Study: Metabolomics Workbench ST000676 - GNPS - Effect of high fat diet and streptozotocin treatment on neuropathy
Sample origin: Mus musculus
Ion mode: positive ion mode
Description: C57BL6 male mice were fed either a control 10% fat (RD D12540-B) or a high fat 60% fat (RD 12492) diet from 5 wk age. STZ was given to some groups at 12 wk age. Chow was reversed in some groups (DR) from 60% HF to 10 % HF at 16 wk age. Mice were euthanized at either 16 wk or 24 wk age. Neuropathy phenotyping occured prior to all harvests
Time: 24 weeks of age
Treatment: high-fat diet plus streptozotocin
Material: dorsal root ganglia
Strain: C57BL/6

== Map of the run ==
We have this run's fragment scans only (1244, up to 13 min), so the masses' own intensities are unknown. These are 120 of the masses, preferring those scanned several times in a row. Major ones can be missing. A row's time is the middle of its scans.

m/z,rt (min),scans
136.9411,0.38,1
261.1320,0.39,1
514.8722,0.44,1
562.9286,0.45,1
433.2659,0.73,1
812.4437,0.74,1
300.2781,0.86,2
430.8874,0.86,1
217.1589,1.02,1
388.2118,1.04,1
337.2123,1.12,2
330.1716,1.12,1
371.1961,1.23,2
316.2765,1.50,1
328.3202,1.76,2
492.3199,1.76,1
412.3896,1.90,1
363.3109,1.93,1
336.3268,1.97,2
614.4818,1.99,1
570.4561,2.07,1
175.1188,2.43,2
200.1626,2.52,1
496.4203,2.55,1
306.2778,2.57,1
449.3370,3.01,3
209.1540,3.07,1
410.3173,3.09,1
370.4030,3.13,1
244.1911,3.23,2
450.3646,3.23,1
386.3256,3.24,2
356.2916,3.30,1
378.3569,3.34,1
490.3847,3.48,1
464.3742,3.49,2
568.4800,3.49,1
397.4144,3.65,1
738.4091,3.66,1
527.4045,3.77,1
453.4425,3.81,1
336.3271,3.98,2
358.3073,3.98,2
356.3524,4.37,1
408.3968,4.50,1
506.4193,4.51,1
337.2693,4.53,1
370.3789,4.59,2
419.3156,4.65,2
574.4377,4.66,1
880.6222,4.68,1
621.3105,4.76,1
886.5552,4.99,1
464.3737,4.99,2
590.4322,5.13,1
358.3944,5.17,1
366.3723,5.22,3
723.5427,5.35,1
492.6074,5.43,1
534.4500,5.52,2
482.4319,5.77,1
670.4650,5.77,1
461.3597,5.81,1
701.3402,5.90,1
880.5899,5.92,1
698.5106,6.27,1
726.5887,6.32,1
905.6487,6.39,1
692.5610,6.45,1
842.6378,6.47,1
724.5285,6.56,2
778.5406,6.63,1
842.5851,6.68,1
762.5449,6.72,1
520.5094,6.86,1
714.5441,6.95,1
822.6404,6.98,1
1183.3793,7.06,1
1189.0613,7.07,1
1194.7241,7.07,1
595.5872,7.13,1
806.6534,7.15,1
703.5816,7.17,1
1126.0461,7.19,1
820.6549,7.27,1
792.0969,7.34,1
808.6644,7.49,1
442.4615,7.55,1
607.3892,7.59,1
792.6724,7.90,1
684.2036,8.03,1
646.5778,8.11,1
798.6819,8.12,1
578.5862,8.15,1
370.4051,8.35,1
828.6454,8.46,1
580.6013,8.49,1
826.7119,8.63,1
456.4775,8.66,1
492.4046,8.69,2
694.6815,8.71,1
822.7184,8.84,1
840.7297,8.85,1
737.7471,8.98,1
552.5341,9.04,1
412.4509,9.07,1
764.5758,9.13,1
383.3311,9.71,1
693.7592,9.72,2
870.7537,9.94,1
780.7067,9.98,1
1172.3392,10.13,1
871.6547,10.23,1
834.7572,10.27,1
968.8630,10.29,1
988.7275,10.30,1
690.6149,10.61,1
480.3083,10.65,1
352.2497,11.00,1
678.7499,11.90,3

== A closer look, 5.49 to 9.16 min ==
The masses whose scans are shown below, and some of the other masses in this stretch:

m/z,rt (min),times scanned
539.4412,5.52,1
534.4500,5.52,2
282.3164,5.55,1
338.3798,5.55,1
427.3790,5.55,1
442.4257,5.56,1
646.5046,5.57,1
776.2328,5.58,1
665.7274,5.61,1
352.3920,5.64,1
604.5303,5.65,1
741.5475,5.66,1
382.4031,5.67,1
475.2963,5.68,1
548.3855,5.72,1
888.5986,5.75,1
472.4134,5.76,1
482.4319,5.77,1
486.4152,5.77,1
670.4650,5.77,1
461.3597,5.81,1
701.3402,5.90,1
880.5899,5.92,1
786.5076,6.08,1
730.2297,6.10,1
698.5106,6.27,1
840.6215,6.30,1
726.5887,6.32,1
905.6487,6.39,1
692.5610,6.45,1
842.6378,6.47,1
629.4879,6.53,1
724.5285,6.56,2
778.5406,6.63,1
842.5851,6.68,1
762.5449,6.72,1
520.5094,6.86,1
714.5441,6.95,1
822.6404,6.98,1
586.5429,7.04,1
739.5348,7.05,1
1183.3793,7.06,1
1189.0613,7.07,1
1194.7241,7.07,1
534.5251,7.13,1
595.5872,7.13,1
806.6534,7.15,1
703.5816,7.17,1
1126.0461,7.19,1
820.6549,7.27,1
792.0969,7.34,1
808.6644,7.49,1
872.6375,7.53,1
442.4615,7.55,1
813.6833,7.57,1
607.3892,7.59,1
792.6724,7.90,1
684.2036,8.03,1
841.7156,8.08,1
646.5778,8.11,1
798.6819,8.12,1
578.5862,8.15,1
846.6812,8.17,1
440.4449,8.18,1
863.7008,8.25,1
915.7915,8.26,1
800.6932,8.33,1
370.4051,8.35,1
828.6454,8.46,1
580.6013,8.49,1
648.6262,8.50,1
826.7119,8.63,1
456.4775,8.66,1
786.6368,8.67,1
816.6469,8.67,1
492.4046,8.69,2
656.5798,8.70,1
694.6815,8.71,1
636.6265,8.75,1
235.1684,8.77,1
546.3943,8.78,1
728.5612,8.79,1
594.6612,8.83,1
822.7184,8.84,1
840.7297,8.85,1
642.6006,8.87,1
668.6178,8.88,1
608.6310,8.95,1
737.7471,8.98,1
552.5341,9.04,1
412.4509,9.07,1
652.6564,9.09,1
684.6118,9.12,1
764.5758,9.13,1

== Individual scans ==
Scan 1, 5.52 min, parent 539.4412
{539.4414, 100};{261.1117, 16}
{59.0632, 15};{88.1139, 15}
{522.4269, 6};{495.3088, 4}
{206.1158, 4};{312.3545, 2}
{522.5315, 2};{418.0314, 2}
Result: Tentative composition C31H59N2O5+. Another ion of the same compound would help confirm this.

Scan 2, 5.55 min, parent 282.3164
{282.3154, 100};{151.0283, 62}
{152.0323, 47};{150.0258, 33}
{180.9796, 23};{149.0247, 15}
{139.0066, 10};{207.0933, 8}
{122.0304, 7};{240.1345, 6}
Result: Tentative composition C19H40N+. May be an in-source fragment.

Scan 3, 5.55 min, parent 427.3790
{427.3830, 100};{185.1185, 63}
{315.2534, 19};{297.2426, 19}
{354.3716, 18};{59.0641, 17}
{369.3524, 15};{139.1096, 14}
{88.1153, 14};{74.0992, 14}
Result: Candidate ion formulas, none certain: C26H51O4+, score 0.14. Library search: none.

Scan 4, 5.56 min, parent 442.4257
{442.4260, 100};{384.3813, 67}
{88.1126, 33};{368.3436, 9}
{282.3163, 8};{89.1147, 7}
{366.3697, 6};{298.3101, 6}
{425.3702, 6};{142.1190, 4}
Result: Tentative composition C27H56NO3+. A better scan would help confirm this.

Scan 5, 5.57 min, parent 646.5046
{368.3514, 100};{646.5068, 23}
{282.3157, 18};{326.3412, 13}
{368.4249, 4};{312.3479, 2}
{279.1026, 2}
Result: Candidate ion formulas, none certain: C39H68NO6+, score 0.56. Assuming C39H68NO6+: assigned ions: 368.4249 C25H54N+, 368.3514 C23H46NO2+, 326.3412 C21H44NO+, 282.3157 C19H40N+. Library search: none.

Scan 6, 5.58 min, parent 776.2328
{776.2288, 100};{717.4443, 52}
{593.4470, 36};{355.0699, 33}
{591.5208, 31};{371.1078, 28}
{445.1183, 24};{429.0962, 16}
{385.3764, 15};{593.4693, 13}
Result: Reads as siloxane background ion. A better scan would help confirm this.

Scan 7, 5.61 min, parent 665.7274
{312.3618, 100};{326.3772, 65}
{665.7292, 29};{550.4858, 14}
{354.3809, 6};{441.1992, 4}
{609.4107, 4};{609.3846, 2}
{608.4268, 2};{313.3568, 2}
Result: Candidate ion formulas, none certain: C44H93N2O+, score 0.44. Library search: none.

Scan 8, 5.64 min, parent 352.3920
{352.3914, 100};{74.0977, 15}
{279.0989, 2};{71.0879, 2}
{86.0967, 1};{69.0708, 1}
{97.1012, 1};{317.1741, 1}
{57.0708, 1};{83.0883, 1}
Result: Fragments with one fitting formula: 97.1012 C7H13+, 86.0967 C5H12N+, 69.0708 C5H9+, 57.0708 C4H9+. Formula: undetermined. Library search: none.

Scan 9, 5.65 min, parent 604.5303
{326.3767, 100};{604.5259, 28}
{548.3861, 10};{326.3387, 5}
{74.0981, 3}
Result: Candidate ion formulas, none certain: C38H70NO4+, score 0.47. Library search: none.

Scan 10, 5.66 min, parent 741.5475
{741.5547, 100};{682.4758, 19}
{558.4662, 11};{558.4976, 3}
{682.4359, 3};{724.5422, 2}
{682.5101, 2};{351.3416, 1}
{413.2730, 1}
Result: Ion C39H79N2NaO7P+, likely [M+Na]+ of C39H79N2O7P; structure open. A better scan would help confirm this.
Annotated peaks:
  741.5547 C39H79N2NaO7P+ precursor
  682.4758 C36H70NNaO7P+ loss of C3H9N

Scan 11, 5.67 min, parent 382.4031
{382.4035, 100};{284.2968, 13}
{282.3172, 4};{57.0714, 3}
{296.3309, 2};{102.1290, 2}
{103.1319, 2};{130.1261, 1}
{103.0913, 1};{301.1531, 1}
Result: Tentative composition C25H52NO+. A better scan would help confirm this.
Annotated peaks:
  382.4035 C25H52NO+ precursor
  296.3309 C20H42N+ loss of C5H10O
  284.2968 C18H38NO+ loss of C7H14
  282.3172 C19H40N+
Candidates for C25H51NO [M+H]+, with the chance of each:
  N-heptyloctadecanamide, CCCCCCCCCCCCCCCCCC(=O)NCCCCCCC 0.07
  N-heptyl-16-methylheptadecanamide, CCCCCCCNC(=O)CCCCCCCCCCCCCCC(C)C 0.03
  none of these 0.90

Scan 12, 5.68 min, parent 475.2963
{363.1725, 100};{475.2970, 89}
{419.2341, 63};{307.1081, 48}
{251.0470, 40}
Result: Tentatively bis(2,4-ditert-butylphenyl) hydrogen phosphate, CC(C)(C)c1ccc(OP(=O)(O)Oc2ccc(C(C)(C)C)cc2C(C)(C)C)c(C(C)(C)C)c1 (C28H43O4P, [M+H]+). Likely class: Organic phosphoric acids and derivatives.
Annotated peaks:
  475.2970 C28H44O4P+ precursor
  419.2341 C24H36O4P+ loss of C4H8
  363.1725 C20H28O4P+
  307.1081 C16H20O4P+
  251.0470 C12H12O4P+
Candidates for C28H43O4P [M+H]+, with the chance of each:
  bis(2,4-ditert-butylphenyl) hydrogen phosphate, CC(C)(C)c1ccc(OP(=O)(O)Oc2ccc(C(C)(C)C)cc2C(C)(C)C)c(C(C)(C)C)c1 0.59
  none of these 0.41

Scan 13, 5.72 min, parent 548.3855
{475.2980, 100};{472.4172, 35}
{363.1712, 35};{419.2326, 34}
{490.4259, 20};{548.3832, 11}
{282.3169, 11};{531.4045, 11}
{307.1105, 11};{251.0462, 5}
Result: Candidate ion formulas, none certain: C32H55NO4P+, score 0.30. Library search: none.

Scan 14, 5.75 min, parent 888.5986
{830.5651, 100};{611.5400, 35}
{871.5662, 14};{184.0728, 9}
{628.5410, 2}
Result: Ion C47H87NO12P+, likely [M+NH4]+ of C47H83O12P; structure open. A better scan would help confirm this.
Annotated peaks:
  871.5662 C47H84O12P+ loss of NH3
  830.5651 C45H83O11P+•
  611.5400 C41H71O3+
  184.0728 C5H15NO4P+

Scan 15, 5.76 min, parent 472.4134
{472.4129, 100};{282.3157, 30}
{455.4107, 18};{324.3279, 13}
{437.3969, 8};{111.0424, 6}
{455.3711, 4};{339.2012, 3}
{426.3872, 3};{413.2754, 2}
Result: Tentative composition C31H54NO2+. Another ion of the same compound would help confirm this.
Annotated peaks:
  472.4129 C31H54NO2+ precursor
  455.4107 C31H53NO+•
  324.3279 C21H42NO+
  282.3157 C19H40N+

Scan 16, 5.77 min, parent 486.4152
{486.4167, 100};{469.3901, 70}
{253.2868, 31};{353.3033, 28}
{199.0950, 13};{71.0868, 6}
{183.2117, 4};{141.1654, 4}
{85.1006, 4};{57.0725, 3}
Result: Precursor loses NH3 to 469.3901. Fragments with one fitting formula: 85.1006 C6H13+. Formula: undetermined. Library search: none.

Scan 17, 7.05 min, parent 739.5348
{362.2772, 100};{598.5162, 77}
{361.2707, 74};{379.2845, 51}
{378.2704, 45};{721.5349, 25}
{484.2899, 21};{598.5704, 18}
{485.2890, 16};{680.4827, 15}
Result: Precursor loses C2H8NO4P to 598.5162. Formula: undetermined. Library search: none.

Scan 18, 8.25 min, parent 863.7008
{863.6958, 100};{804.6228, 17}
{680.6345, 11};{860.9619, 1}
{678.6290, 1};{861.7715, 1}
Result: A weak lead: SM 44:2;O2, C49H97N2O6P, [M+Na]+.
Annotated peaks:
  863.6958 C49H97N2NaO6P+ precursor
  804.6228 C46H88NNaO6P+ loss of C3H9N

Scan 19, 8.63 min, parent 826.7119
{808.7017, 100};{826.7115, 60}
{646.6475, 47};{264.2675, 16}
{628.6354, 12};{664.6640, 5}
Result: Ion C49H96NO8+, likely [M+H]+ of C49H95NO8; structure open.
Annotated peaks:
  826.7115 C49H96NO8+ precursor
  808.7017 C49H94NO7+ loss of H2O
  664.6640 C43H86NO3+
  646.6475 C43H84NO2+
  264.2675 C18H34N+

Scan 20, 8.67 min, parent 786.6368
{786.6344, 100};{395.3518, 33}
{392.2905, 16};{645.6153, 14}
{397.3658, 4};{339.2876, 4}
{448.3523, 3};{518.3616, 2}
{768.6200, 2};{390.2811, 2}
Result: Ion C45H89NO7P+, likely [M+H]+ of C45H88NO7P; structure open.
Annotated peaks:
  786.6344 C45H89NO7P+ precursor
  645.6153 C43H81O3+
  518.3616 C27H53NO6P+
  448.3523 C28H48O4+•
  397.3658 C25H49O3+
  395.3518 C25H47O3+
  392.2905 C20H43NO4P+
  390.2811 C27H36NO+
  339.2876 C21H39O3+

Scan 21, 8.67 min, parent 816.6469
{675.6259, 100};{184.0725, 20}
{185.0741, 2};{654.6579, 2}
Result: Level 4: C46H91NO8P+.
Annotated peaks:
  675.6259 C44H83O4+
  184.0725 C5H15NO4P+

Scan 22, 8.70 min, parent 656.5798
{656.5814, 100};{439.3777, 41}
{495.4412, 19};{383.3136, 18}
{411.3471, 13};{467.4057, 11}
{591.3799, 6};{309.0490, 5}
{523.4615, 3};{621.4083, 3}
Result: Lipid: TG 36:0 (C39H74O6, [M+NH4]+). Only the total of carbons and double bonds is known.
Annotated peaks:
  656.5814 C39H78NO6+ precursor
  495.4412 C31H59O4+
  439.3777 C27H51O4+
  411.3471 C25H47O4+
  383.3136 C23H43O4+

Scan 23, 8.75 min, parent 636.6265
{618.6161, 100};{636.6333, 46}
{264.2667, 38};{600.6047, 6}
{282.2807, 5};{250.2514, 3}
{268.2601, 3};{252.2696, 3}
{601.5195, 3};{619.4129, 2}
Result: Lipid: Cer 18:1;O2/23:0 (C41H81NO3, [M+H]+). Double-bond positions are not determined.
Annotated peaks:
  636.6333 C41H82NO3+ precursor
  618.6161 C41H80NO2+ loss of H2O
  600.6047 C41H78NO+ loss of 2 H2O
  282.2807 C18H36NO+

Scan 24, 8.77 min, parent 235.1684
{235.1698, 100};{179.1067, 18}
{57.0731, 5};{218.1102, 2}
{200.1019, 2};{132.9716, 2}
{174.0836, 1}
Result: [M+H]+ of C15H22O2; a weak lead is 3,5-Ditert-butyl-4-hydroxybenzaldehyde, CC(C)(C)c1cc(C=O)cc(C(C)(C)C)c1O or something close to it.
Annotated peaks:
  235.1698 C15H23O2+ precursor
  179.1067 C11H15O2+ loss of C4H8
Candidates for C15H22O2 [M+H]+, with the chance of each:
  3,5-Ditert-butyl-4-hydroxybenzaldehyde, CC(C)(C)c1cc(C=O)cc(C(C)(C)C)c1O 0.39
  3,5-Di-tert-butylsalicylaldehyde, CC(C)(C)c1cc(C=O)c(O)c(C(C)(C)C)c1 0.15
  none of these 0.46

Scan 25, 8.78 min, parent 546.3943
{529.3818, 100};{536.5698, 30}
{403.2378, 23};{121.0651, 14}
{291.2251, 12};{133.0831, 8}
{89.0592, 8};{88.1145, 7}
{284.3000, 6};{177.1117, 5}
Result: Fragments with one fitting formula: 121.0651 C8H9O+, 89.0592 C4H9O2+. Formula: undetermined. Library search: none.

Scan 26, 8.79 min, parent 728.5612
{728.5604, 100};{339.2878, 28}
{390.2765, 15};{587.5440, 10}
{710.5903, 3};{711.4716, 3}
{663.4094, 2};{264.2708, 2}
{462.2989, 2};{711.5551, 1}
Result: Lipid PE O-36:3 (C41H78NO7P, [M+H]+); chains and positions are not fixed.
Annotated peaks:
  728.5604 C41H79NO7P+ precursor
  462.2989 C23H45NO6P+
  390.2765 C20H41NO4P+
  339.2878 C21H39O3+

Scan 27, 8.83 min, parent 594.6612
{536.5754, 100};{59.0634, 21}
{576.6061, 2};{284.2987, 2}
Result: Reads as inorganic or metal-containing ion.

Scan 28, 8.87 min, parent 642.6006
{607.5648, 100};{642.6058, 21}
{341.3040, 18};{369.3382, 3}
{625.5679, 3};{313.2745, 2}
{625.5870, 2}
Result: Tentative composition C39H80NO5+.
Annotated peaks:
  642.6058 C39H80NO5+ precursor
  607.5648 C39H75O4+ loss of H2O + NH3
  341.3040 C21H41O3+

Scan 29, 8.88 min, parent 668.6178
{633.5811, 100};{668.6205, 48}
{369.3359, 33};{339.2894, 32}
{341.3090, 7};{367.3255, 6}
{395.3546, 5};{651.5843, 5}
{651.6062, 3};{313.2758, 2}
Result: diacylglycerol; DG 18:1_20:0; C41H78O5; [M+NH4]+.
Annotated peaks:
  668.6205 C41H82NO5+ precursor
  633.5811 C41H77O4+ loss of H2O + NH3
  395.3546 C25H47O3+
  369.3359 C23H45O3+
  339.2894 C21H39O3+

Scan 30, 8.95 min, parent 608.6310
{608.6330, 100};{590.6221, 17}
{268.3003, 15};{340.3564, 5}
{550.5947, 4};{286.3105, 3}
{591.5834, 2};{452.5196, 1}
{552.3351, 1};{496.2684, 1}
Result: Ion C40H82NO2+, likely [M+H]+ of C40H81NO2; structure open.
Annotated peaks:
  608.6330 C40H82NO2+ precursor
  590.6221 C40H80NO+ loss of H2O
  550.5947 C37H76NO+ loss of C3H6O
  452.5196 C31H66N+
  340.3564 C22H46NO+
  286.3105 C18H40NO+
  268.3003 C18H38N+

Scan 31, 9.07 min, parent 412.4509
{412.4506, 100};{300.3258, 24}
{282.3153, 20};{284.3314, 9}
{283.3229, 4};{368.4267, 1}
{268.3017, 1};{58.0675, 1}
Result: The ion is C27H58NO+.
Annotated peaks:
  412.4506 C27H58NO+ precursor
  368.4267 C25H54N+ loss of C2H4O
  300.3258 C19H42NO+
  284.3314 C19H42N+
  282.3153 C19H40N+

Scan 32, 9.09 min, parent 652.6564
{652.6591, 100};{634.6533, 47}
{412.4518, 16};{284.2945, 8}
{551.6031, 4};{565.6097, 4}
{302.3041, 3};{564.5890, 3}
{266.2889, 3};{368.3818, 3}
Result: Lipid Cer 42:0;O2 (C42H85NO3, [M+H]+); chains and positions are not fixed.
Annotated peaks:
  652.6591 C42H86NO3+ precursor
  634.6533 C42H84NO2+ loss of H2O
  412.4518 C27H58NO+
  302.3041 C18H40NO2+
  284.2945 C18H38NO+

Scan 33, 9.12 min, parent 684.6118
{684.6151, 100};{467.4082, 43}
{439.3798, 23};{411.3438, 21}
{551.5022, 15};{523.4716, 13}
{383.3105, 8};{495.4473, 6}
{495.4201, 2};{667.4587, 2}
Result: Level 3: TG 38:0 | C41H78O6 | [M+NH4]+.
Annotated peaks:
  684.6151 C41H82NO6+ precursor
  551.5022 C35H67O4+
  523.4716 C33H63O4+
  467.4082 C29H55O4+
  439.3798 C27H51O4+

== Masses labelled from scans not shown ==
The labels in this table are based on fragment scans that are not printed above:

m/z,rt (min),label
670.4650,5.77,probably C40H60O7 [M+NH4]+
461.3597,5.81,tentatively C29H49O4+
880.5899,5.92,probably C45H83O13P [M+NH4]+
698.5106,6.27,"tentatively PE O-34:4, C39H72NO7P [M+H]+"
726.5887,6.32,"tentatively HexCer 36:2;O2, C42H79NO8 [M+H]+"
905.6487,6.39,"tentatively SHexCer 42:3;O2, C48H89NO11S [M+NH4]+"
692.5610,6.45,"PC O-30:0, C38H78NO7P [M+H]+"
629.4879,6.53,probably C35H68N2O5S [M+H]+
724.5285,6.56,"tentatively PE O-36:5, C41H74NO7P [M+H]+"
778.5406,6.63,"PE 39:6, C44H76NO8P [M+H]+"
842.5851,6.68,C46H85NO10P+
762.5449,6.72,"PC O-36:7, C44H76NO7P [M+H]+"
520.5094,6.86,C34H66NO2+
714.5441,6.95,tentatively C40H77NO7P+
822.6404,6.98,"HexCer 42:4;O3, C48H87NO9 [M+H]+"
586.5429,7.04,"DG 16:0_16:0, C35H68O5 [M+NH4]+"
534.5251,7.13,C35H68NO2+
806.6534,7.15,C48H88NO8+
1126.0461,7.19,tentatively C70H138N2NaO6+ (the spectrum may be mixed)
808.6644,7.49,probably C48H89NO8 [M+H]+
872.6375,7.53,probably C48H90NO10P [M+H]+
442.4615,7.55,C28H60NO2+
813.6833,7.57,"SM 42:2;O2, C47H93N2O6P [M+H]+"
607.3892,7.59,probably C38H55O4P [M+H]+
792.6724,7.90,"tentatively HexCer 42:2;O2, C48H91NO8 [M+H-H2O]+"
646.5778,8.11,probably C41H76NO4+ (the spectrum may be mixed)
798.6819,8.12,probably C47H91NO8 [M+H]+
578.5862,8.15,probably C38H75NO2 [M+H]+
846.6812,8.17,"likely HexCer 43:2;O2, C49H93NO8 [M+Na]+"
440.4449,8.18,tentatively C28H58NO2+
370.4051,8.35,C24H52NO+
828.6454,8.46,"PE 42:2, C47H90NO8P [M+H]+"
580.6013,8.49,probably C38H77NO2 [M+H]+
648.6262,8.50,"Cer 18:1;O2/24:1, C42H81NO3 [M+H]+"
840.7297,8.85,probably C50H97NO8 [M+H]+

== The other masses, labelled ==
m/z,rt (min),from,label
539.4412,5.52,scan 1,tentatively C31H59N2O5+
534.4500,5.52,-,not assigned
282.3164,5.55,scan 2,tentatively C19H40N+
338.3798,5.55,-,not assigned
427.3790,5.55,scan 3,not assigned
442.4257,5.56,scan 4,tentatively C27H56NO3+
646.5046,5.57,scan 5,not assigned
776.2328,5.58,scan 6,probably a siloxane background ion
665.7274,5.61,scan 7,not assigned
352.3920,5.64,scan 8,not assigned
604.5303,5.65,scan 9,not assigned
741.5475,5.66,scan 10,probably C39H79N2O7P [M+Na]+
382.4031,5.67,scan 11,tentatively C25H52NO+
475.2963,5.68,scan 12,"tentatively bis(2,4-ditert-butylphenyl) hydrogen phosphate, C28H43O4P [M+H]+, usually a lab contaminant"
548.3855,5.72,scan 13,not assigned
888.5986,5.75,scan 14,probably C47H83O12P [M+NH4]+
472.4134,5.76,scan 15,tentatively C31H54NO2+
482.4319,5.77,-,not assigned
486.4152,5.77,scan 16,not assigned
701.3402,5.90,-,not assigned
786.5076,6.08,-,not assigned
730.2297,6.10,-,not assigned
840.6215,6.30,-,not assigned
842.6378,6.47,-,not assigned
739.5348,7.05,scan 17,not assigned
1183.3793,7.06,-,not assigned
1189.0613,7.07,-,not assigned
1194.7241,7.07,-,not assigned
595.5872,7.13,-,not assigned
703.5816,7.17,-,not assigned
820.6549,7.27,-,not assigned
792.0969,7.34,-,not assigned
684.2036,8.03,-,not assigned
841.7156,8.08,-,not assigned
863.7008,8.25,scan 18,"tentatively SM 44:2;O2, C49H97N2O6P [M+Na]+"
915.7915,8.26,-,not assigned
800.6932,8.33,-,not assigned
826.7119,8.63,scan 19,probably C49H95NO8 [M+H]+
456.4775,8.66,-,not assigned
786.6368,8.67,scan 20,probably C45H88NO7P [M+H]+
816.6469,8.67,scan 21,C46H91NO8P+
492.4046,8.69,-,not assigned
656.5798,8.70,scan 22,"TG 36:0, C39H74O6 [M+NH4]+"
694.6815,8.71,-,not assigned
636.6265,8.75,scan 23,"Cer 18:1;O2/23:0, C41H81NO3 [M+H]+"
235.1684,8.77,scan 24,"tentatively 3,5-Ditert-butyl-4-hydroxybenzaldehyde or an isomer, C15H22O2 [M+H]+, usually a lab contaminant"
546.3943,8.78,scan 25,not assigned
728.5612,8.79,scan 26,"PE O-36:3, C41H78NO7P [M+H]+"
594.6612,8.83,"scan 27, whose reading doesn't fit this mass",not assigned
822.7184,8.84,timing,probably [M+H-H2O]+ of the molecule that gives 840.7297 (C50H97NO8)
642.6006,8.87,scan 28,tentatively C39H80NO5+
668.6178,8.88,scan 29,"DG 18:1_20:0, C41H78O5 [M+NH4]+"
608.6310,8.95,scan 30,probably C40H81NO2 [M+H]+
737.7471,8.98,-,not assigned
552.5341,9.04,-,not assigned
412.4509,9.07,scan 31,C27H58NO+
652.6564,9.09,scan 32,"Cer 42:0;O2, C42H85NO3 [M+H]+"
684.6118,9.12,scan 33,"TG 38:0, C41H78O6 [M+NH4]+"
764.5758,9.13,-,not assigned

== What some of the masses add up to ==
- At 8.85 min, 2 masses probably come from one molecule, C50H97NO8: 840.7297 [M+H]+ and 822.7184 [M+H-H2O]+.